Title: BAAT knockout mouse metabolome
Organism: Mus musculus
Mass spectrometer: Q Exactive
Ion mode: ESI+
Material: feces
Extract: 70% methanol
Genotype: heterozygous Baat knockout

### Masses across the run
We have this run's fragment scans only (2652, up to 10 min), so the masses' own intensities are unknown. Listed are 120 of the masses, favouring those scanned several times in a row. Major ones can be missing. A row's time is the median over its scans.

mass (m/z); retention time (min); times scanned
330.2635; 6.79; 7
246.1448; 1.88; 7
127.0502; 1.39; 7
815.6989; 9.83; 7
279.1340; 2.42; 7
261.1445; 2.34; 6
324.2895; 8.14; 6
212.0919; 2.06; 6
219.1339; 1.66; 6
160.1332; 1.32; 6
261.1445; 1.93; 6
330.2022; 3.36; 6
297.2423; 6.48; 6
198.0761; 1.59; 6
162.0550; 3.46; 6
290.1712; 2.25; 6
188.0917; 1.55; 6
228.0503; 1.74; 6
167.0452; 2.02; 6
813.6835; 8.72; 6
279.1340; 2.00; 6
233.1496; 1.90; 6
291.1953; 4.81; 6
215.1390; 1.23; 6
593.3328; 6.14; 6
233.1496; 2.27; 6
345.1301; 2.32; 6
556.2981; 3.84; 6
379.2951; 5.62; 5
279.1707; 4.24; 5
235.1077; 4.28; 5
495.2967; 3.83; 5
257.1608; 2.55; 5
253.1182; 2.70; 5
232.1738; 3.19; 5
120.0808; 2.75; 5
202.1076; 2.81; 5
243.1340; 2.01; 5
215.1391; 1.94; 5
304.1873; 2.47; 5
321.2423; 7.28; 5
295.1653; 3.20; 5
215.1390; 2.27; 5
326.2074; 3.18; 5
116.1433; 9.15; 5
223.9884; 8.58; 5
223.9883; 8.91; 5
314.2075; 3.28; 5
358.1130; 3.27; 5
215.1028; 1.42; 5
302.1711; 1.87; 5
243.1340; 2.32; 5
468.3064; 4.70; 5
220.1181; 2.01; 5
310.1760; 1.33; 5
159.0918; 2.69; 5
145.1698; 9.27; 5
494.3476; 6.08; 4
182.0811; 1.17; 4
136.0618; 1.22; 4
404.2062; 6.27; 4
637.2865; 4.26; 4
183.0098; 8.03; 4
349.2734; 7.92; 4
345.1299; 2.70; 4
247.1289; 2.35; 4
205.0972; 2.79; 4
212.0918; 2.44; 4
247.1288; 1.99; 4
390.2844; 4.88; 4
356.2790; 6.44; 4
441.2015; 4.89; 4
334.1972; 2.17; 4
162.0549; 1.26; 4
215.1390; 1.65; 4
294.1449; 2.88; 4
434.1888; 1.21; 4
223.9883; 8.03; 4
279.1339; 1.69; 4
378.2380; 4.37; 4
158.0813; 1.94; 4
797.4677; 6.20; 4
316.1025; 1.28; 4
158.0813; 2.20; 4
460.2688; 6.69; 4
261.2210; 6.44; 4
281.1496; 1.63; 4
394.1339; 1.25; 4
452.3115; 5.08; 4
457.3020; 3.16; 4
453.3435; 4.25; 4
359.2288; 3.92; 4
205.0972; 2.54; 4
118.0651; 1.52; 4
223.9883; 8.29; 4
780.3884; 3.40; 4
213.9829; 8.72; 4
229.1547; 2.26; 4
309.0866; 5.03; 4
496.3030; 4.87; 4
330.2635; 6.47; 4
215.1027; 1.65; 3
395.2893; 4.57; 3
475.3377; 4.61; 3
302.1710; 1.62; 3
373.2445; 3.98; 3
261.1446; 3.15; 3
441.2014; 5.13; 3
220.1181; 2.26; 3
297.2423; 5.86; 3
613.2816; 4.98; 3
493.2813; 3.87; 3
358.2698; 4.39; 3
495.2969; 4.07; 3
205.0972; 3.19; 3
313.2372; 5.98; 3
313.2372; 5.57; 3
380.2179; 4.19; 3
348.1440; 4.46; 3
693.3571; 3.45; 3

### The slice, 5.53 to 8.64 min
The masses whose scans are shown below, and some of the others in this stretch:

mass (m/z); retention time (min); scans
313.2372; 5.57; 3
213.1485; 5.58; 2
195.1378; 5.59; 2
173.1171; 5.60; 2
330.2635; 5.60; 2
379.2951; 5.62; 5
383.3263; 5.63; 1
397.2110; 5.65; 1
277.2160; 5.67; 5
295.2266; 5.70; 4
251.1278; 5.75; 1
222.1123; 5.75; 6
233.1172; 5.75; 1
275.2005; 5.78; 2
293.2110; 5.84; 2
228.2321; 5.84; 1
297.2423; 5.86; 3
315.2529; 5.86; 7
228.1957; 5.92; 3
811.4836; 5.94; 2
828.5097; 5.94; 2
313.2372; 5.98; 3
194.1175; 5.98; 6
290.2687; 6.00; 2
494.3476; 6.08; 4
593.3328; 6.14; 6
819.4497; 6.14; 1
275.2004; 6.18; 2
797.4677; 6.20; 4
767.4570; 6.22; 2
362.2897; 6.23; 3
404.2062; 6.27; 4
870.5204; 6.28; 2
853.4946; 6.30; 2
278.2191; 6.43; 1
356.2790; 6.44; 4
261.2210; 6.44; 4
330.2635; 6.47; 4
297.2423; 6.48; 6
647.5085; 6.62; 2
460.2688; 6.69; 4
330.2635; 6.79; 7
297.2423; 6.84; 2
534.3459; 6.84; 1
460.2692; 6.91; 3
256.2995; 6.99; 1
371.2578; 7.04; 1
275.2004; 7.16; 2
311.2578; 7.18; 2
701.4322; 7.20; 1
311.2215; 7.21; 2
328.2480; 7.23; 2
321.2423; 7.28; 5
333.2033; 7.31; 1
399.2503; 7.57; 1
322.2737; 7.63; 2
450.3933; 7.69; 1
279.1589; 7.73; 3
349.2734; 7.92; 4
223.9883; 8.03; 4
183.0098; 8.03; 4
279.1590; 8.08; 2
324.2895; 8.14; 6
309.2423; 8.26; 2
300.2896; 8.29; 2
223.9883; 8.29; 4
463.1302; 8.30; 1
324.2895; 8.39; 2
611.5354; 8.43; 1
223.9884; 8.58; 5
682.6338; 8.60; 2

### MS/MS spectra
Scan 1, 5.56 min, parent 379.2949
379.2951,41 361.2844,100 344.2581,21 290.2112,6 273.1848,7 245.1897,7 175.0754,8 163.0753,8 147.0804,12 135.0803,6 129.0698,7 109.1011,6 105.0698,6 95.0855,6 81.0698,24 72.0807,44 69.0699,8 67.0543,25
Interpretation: Assigned product ions: 361.2844 C22H37N2O2+, 72.0807 C4H10N+. Ion C22H39N2O3+, likely [M+H]+ of C22H38N2O3; structure open. Confidence 0.74.

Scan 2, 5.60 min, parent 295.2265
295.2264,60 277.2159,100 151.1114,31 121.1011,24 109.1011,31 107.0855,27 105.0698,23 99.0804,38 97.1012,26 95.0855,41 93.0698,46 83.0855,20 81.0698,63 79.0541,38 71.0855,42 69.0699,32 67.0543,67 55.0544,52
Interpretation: Peaks explained: 277.2159 C18H29O2+, 81.0698 C6H9+, 67.0543 C5H7+, 55.0544 C4H7+. Ion formula C18H31O3+; adduct and structure open. Confidence 1.00.

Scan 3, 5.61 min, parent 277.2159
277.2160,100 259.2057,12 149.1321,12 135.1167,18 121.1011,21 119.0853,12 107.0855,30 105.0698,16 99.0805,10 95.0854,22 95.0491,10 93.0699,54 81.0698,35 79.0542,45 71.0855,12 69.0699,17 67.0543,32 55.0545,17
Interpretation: Fragment formulas: 93.0699 C7H9+, 81.0698 C6H9+, 79.0542 C6H7+. Ion formula C18H29O2+; adduct and structure open. Confidence 1.00.

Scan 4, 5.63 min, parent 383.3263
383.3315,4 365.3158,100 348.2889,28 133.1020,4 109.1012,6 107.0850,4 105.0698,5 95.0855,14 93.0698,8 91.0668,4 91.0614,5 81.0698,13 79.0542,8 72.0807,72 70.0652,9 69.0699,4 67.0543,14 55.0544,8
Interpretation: Fragments: 365.3158 C22H41N2O2+, 348.2889 C22H38NO2+, 95.0855 C7H11+, 72.0807 C4H10N+. Ion C22H43N2O3+, likely [M+H]+ of C22H42N2O3; structure open. Confidence 0.99.

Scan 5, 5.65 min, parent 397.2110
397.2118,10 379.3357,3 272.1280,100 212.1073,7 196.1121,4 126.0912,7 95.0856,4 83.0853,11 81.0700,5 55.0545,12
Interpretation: Fragment formulas: 272.1280 C16H18NO3+, 126.0912 C7H12NO+, 83.0853 C6H11+, 55.0545 C4H7+. Ion formula C23H29N2O4+; adduct and structure open. Confidence 0.98.

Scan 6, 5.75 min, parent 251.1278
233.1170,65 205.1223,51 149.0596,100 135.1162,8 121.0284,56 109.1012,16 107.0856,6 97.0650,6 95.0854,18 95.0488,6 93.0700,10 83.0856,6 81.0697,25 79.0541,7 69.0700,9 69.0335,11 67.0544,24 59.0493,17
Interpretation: Assigned product ions: 233.1170 C14H17O3+, 149.0596 C9H9O2+, 121.0284 C7H5O2+. Ion C14H19O4+, likely [M+H]+ of C14H18O4; structure open. Confidence 0.92. Class: Organooxygen compounds.
Structure candidates for C14H18O4 [M+H]+, most likely first: 5-(4-ethoxyphenyl)-3-methyl-5-oxopentanoic acid, CCOc1ccc(C(=O)CC(C)CC(=O)O)cc1 22%; 6-(4-ethoxyphenyl)-6-oxohexanoic acid, CCOc1ccc(C(=O)CCCCC(=O)O)cc1 17%; none of these 61%

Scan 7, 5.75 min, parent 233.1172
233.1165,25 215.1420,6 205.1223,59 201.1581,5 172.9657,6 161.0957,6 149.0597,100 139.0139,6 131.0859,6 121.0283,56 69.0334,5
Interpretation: Appears at about the same time as scan 6, and together they fit one molecule, C14H18O4, as [M+H]+ there and [M+H-H2O]+ here. So this ion is probably C14H17O3+.

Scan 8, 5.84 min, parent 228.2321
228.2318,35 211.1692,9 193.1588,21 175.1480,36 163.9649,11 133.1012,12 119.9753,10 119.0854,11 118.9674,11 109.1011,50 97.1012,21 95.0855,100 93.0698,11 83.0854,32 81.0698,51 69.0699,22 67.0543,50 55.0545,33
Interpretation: Ion formula C14H30NO+; adduct and structure open. Confidence 0.97.

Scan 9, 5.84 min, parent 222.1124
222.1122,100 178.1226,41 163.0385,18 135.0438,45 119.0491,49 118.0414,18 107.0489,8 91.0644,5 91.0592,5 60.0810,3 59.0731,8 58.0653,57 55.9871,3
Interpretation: Fragments: 178.1226 C11H16NO+, 135.0438 C8H7O2+, 119.0491 C8H7O+, 58.0653 C3H8N+. Ion formula C12H16NO3+; adduct and structure open. Confidence 1.00.

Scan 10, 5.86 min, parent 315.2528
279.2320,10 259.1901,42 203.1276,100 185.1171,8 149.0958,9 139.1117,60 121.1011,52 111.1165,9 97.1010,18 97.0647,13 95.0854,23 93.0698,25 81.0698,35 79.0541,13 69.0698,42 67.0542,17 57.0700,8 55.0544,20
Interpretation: Assigned product ions: 259.1901 C14H27O4+, 203.1276 C10H19O4+, 139.1117 C9H15O+, 121.1011 C9H13+, 81.0698 C6H9+, 69.0698 C5H9+. Dibutyl sebacate, C18H34O4, [M+H]+, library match (level 2). SMILES CCCCOC(=O)CCCCCCCCC(=O)OCCCC

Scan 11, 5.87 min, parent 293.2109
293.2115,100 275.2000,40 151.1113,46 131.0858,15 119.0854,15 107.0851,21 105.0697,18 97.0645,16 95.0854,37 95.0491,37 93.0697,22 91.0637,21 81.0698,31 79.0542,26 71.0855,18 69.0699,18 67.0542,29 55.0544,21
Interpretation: Assigned ions: 275.2000 C18H27O2+, 151.1113 C10H15O+, 95.0854 C7H11+, 95.0491 C6H7O+. Ion formula C18H29O3+; adduct and structure open. Confidence 1.00.

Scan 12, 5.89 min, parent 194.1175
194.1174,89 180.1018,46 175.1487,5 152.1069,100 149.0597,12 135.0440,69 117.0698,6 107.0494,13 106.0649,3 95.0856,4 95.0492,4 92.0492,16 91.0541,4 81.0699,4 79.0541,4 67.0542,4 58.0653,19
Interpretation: Assigned ions: 180.1018 C10H14NO2+, 152.1069 C9H14NO+, 135.0440 C8H7O2+, 107.0494 C7H7O+, 92.0492 C6H6N+, 58.0653 C3H8N+. Ion formula C11H16NO2+; adduct and structure open. Confidence 1.00.

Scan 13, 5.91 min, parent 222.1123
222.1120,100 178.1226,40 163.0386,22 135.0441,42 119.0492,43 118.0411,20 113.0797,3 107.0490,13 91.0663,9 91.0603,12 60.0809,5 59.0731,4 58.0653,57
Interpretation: Assigned ions: 178.1226 C11H16NO+, 163.0386 C9H7O3+, 135.0441 C8H7O2+, 119.0492 C8H7O+, 107.0490 C7H7O+, 58.0653 C3H8N+. Ion formula C12H16NO3+; adduct and structure open. Confidence 1.00.

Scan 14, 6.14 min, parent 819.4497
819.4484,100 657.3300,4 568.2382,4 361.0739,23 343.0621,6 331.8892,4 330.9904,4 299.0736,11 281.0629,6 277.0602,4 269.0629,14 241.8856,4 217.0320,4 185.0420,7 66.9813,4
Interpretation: Peaks explained: 361.0739 C12H18NaO11+, 299.0736 C11H16NaO8+, 269.0629 C10H14NaO7+, 185.0420 C6H10NaO5+. Ion C42H68NaO14+, likely [M+Na]+ of C42H68O14; structure open. Confidence 0.93. Class: Prenol lipids.
Structure candidates for C42H68O14 [M+Na]+, most likely first: Soyasaponin III, CC1(C)CC(O)C2(C)CCC3(C)C(=CCC4C5(C)CCC(OC6OC(C(=O)O)C(O)C(O)C6OC6OC(CO)C(O)C(O)C6O)C(C)(CO)C5CCC43C)C2C1 47%; CC1(C)CCC2(CO)C(O)CC3(C)C(=CCC4C5(C)CCC(OC6OC(C(=O)O)C(O)C(O)C6OC6OC(CO)C(O)C(O)C6O)C(C)(C)C5CCC43C)C2C1 5%; CC1(C)CCC2(C(=O)O)CCC3(C)C(CCC4C5(C)CCCC(C)(OC6OC(C(=O)O)C(O)C(O)C6OC6OC(CO)C(O)C(O)C6O)C5CCC43C)C2(C)C1 4%; none of these 44%

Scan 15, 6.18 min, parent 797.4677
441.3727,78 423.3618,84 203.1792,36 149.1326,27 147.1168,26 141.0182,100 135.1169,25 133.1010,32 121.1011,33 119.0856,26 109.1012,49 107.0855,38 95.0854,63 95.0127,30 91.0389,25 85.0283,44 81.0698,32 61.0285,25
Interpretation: Appears at about the same time as scan 14, and together they fit one molecule, C42H68O14, as [M+Na]+ there and [M+H]+ here. Tentatively Soyasaponin III, CC1(C)CC(O)C2(C)CCC3(C)C(=CCC4C5(C)CCC(OC6OC(C(=O)O)C(O)C(O)C6OC6OC(CO)C(O)C(O)C6O)C(C)(CO)C5CCC43C)C2C1 or a related isomer (C42H68O14, [M+H]+). Confidence 0.52.
Structure candidates for C42H68O14 [M+H]+, most likely first: Soyasaponin III, CC1(C)CC(O)C2(C)CCC3(C)C(=CCC4C5(C)CCC(OC6OC(C(=O)O)C(O)C(O)C6OC6OC(CO)C(O)C(O)C6O)C(C)(CO)C5CCC43C)C2C1 29%; none of these 71%

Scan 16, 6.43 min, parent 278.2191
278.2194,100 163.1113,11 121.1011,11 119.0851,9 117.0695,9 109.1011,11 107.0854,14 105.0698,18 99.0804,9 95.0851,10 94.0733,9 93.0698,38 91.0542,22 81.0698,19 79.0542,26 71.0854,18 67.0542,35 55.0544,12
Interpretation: Ion formula probably C18H29O2+. The selected precursor is its M+1 isotope peak. Confidence 0.58.

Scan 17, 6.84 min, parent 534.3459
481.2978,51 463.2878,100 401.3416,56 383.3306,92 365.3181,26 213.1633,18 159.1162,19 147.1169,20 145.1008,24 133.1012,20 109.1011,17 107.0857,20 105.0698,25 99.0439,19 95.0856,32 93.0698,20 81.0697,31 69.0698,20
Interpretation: Peaks explained: 481.2978 C27H45O5S+, 463.2878 C27H43O4S+, 145.1008 C11H13+, 105.0698 C8H9+, 95.0856 C7H11+, 81.0697 C6H9+. Ion C27H52NO7S+, likely [M+NH4]+ of C27H48O7S; structure open. Confidence 0.99. Class: Steroids and steroid derivatives.
Structure candidates for C27H48O7S [M+NH4]+, most likely first: CC(CCCC(C)C1CCC2C3C(O)CC4CC(O)CCC4(C)C3CC(O)C12C)COS(=O)(=O)O (in silico) 13%; none of these 87%

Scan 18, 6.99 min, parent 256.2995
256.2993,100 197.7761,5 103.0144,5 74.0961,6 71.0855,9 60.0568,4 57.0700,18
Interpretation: Fragments: 74.0961 C4H12N+, 71.0855 C5H11+, 57.0700 C4H9+. Ion formula C17H38N+; adduct and structure open. Confidence 0.99. Class: Organonitrogen compounds.

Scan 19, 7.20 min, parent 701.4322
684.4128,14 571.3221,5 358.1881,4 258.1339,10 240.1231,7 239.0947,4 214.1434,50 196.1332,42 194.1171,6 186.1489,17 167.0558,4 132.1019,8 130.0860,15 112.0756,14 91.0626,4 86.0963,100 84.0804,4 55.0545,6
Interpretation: Assigned product ions: 258.1339 C12H20NO5+, 214.1434 C11H20NO3+, 196.1332 C11H18NO2+, 186.1489 C10H20NO2+, 130.0860 C6H12NO2+, 86.0963 C5H12N+. Level 3: related to the [M+NH4]+ ion of Enniatin B, CC(C)C1OC(=O)C(C(C)C)N(C)C(=O)C(C(C)C)OC(=O)C(C(C)C)N(C)C(=O)C(C(C)C)OC(=O)C(C(C)C)N(C)C1=O, with +CO2 (+43.9898 Da). So [M+NH4]+ of C34H57N3O11. The scaffold is a hypothesis.

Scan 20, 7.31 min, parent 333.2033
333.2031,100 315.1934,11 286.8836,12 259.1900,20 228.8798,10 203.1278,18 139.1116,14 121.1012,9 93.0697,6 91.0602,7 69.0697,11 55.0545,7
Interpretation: Ion formula C18H30NaO4+; adduct and structure open. Another ion of the same compound would help confirm this. Confidence 0.97.

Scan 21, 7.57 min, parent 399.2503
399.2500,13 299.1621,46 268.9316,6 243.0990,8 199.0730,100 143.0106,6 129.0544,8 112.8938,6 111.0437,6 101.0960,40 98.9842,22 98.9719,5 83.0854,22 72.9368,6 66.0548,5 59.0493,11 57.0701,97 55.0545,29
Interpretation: Fragment formulas: 199.0730 C6H16O5P+, 57.0701 C4H9+. Ion formula C18H40O7P+; adduct and structure open. Confidence 1.00. Class: Organic phosphoric acids and derivatives.

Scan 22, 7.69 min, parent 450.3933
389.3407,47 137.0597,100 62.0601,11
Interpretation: Peaks explained: 389.3407 C26H45O2+, 137.0597 C8H9O2+, 62.0601 C2H8NO+. Ion formula C28H52NO3+; adduct and structure open. Confidence 0.93.

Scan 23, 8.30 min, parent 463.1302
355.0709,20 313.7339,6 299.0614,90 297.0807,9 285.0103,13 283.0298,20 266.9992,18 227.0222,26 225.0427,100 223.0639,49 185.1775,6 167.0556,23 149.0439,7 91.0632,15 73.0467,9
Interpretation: Likely siloxane background ion. Confidence 0.92.

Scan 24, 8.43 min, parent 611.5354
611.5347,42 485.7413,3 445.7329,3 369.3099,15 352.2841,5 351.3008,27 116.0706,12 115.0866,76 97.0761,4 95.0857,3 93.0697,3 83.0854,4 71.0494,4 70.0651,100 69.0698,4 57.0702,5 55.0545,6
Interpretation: Ion C36H71N2O5+, likely [M+H]+ of C36H70N2O5; structure open. Confidence 0.96. Class: Carboxylic acids and derivatives.
Structure candidates for C36H70N2O5 [M+H]+, most likely first: CCCCCCCCCCCCCC(CC(=O)NC(CCCN)C(=O)O)OC(=O)CCCCCCCCCCCC(C)C (in silico) 8%; CC(C)CCCCCCCCCCCC(=O)OC(CCCCCCCCCCC(C)C)CC(=O)NC(CCCN)C(=O)O (in silico) 3%; none of these 89%

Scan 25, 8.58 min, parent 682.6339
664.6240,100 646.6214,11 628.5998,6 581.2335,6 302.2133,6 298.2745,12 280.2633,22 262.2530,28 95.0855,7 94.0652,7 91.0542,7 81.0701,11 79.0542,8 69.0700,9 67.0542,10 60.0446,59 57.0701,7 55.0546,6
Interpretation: Assigned ions: 664.6240 C42H82NO4+, 60.0446 C2H6NO+. Ion C42H84NO5+, likely [M+H]+ of C42H83NO5; structure open. Confidence 0.94.

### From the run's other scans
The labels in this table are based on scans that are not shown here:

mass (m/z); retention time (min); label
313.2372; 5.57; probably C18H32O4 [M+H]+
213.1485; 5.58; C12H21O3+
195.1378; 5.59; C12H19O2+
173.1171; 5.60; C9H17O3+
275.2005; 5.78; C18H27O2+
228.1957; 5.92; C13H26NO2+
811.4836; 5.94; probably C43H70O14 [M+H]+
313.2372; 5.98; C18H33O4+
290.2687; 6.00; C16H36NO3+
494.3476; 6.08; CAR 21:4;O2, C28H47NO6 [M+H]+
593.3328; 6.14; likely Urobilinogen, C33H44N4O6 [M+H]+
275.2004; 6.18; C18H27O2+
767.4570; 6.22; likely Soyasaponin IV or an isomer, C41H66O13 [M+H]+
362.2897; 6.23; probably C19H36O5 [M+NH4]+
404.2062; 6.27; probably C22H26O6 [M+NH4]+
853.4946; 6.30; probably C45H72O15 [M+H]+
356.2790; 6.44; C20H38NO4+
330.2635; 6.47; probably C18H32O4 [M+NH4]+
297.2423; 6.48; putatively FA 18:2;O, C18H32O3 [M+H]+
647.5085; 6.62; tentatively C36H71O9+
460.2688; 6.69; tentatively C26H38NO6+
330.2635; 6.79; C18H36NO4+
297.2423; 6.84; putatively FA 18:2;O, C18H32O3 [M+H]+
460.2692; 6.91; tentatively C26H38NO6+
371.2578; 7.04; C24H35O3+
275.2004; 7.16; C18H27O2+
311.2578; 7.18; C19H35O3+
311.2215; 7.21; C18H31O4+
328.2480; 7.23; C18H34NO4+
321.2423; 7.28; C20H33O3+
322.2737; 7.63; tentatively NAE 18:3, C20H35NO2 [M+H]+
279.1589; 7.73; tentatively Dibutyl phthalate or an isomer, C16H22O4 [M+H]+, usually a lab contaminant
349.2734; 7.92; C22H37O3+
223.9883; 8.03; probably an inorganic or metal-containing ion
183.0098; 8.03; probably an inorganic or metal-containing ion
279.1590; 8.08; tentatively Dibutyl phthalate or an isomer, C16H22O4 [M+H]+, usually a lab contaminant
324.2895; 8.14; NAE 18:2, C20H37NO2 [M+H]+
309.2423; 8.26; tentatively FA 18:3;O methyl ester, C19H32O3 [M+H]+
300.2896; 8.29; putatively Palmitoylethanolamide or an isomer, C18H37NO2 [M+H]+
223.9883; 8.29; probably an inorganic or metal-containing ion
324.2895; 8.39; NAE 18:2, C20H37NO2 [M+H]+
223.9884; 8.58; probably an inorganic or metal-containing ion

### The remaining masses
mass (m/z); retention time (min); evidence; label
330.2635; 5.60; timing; probably [M+NH4]+ of the molecule that gives 313.2372 (C18H32O4)
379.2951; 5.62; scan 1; probably C22H38N2O3 [M+H]+
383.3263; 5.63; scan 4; probably C22H42N2O3 [M+H]+
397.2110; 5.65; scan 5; C23H29N2O4+
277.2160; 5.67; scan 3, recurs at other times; C18H29O2+ (perhaps background, or a peak's tail)
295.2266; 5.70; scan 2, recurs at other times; C18H31O3+ (perhaps background, or a peak's tail)
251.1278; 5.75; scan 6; probably C14H18O4 [M+H]+
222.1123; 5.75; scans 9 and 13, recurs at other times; C12H16NO3+ (perhaps background, or a peak's tail)
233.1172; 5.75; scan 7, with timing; probably [M+H-H2O]+ of the molecule that gives 251.1278 (C14H18O4)
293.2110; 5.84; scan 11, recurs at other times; C18H29O3+ (perhaps background, or a peak's tail)
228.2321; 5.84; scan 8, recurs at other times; C14H30NO+ (perhaps background, or a peak's tail)
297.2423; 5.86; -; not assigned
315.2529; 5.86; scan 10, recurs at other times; putatively Dibutyl sebacate, C18H34O4 [M+H]+, usually a lab contaminant (perhaps background, or a peak's tail)
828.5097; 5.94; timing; probably [M+NH4]+ of the molecule that gives 811.4836 (C43H70O14)
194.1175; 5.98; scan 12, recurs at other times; C11H16NO2+ (perhaps background, or a peak's tail)
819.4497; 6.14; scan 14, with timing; probably [M+Na]+ of the molecule that gives 797.4677 (tentatively Soyasaponin III or an isomer)
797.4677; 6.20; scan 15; tentatively Soyasaponin III or an isomer, C42H68O14 [M+H]+
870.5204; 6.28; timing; probably [M+NH4]+ of the molecule that gives 853.4946 (C45H72O15)
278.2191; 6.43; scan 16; perhaps an isotope peak of C18H29O2+
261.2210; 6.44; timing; probably [M+H-2H2O]+ of the molecule that gives 297.2423 (putatively FA 18:2;O)
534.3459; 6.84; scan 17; probably C27H48O7S [M+NH4]+
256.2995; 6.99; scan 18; C17H38N+
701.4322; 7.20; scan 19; probably C34H57N3O11 [M+NH4]+
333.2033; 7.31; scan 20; probably C18H30NaO4+
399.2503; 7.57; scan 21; C18H40O7P+
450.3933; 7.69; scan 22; C28H52NO3+
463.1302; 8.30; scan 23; probably a siloxane background ion
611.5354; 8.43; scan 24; probably C36H70N2O5 [M+H]+
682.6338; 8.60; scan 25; probably C42H83NO5 [M+H]+

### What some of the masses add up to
- At 5.57 min, 2 masses probably come from one molecule, C18H32O4: 313.2372 [M+H]+ and 330.2635 [M+NH4]+.
- At 5.75 min, 2 masses probably come from one molecule, C14H18O4: 251.1278 [M+H]+ and 233.1172 [M+H-H2O]+.
- At 5.94 min, 2 masses probably come from one molecule, C43H70O14: 811.4836 [M+H]+ and 828.5097 [M+NH4]+.
- At 6.20 min, 2 masses probably come from one molecule, tentatively Soyasaponin III or an isomer (C42H68O14): 797.4677 [M+H]+ and 819.4497 [M+Na]+.
- At 6.30 min, 2 masses probably come from one molecule, C45H72O15: 853.4946 [M+H]+ and 870.5204 [M+NH4]+.
- At 6.48 min, 2 masses probably come from one molecule, putatively FA 18:2;O (C18H32O3): 297.2423 [M+H]+ and 261.2210 [M+H-2H2O]+.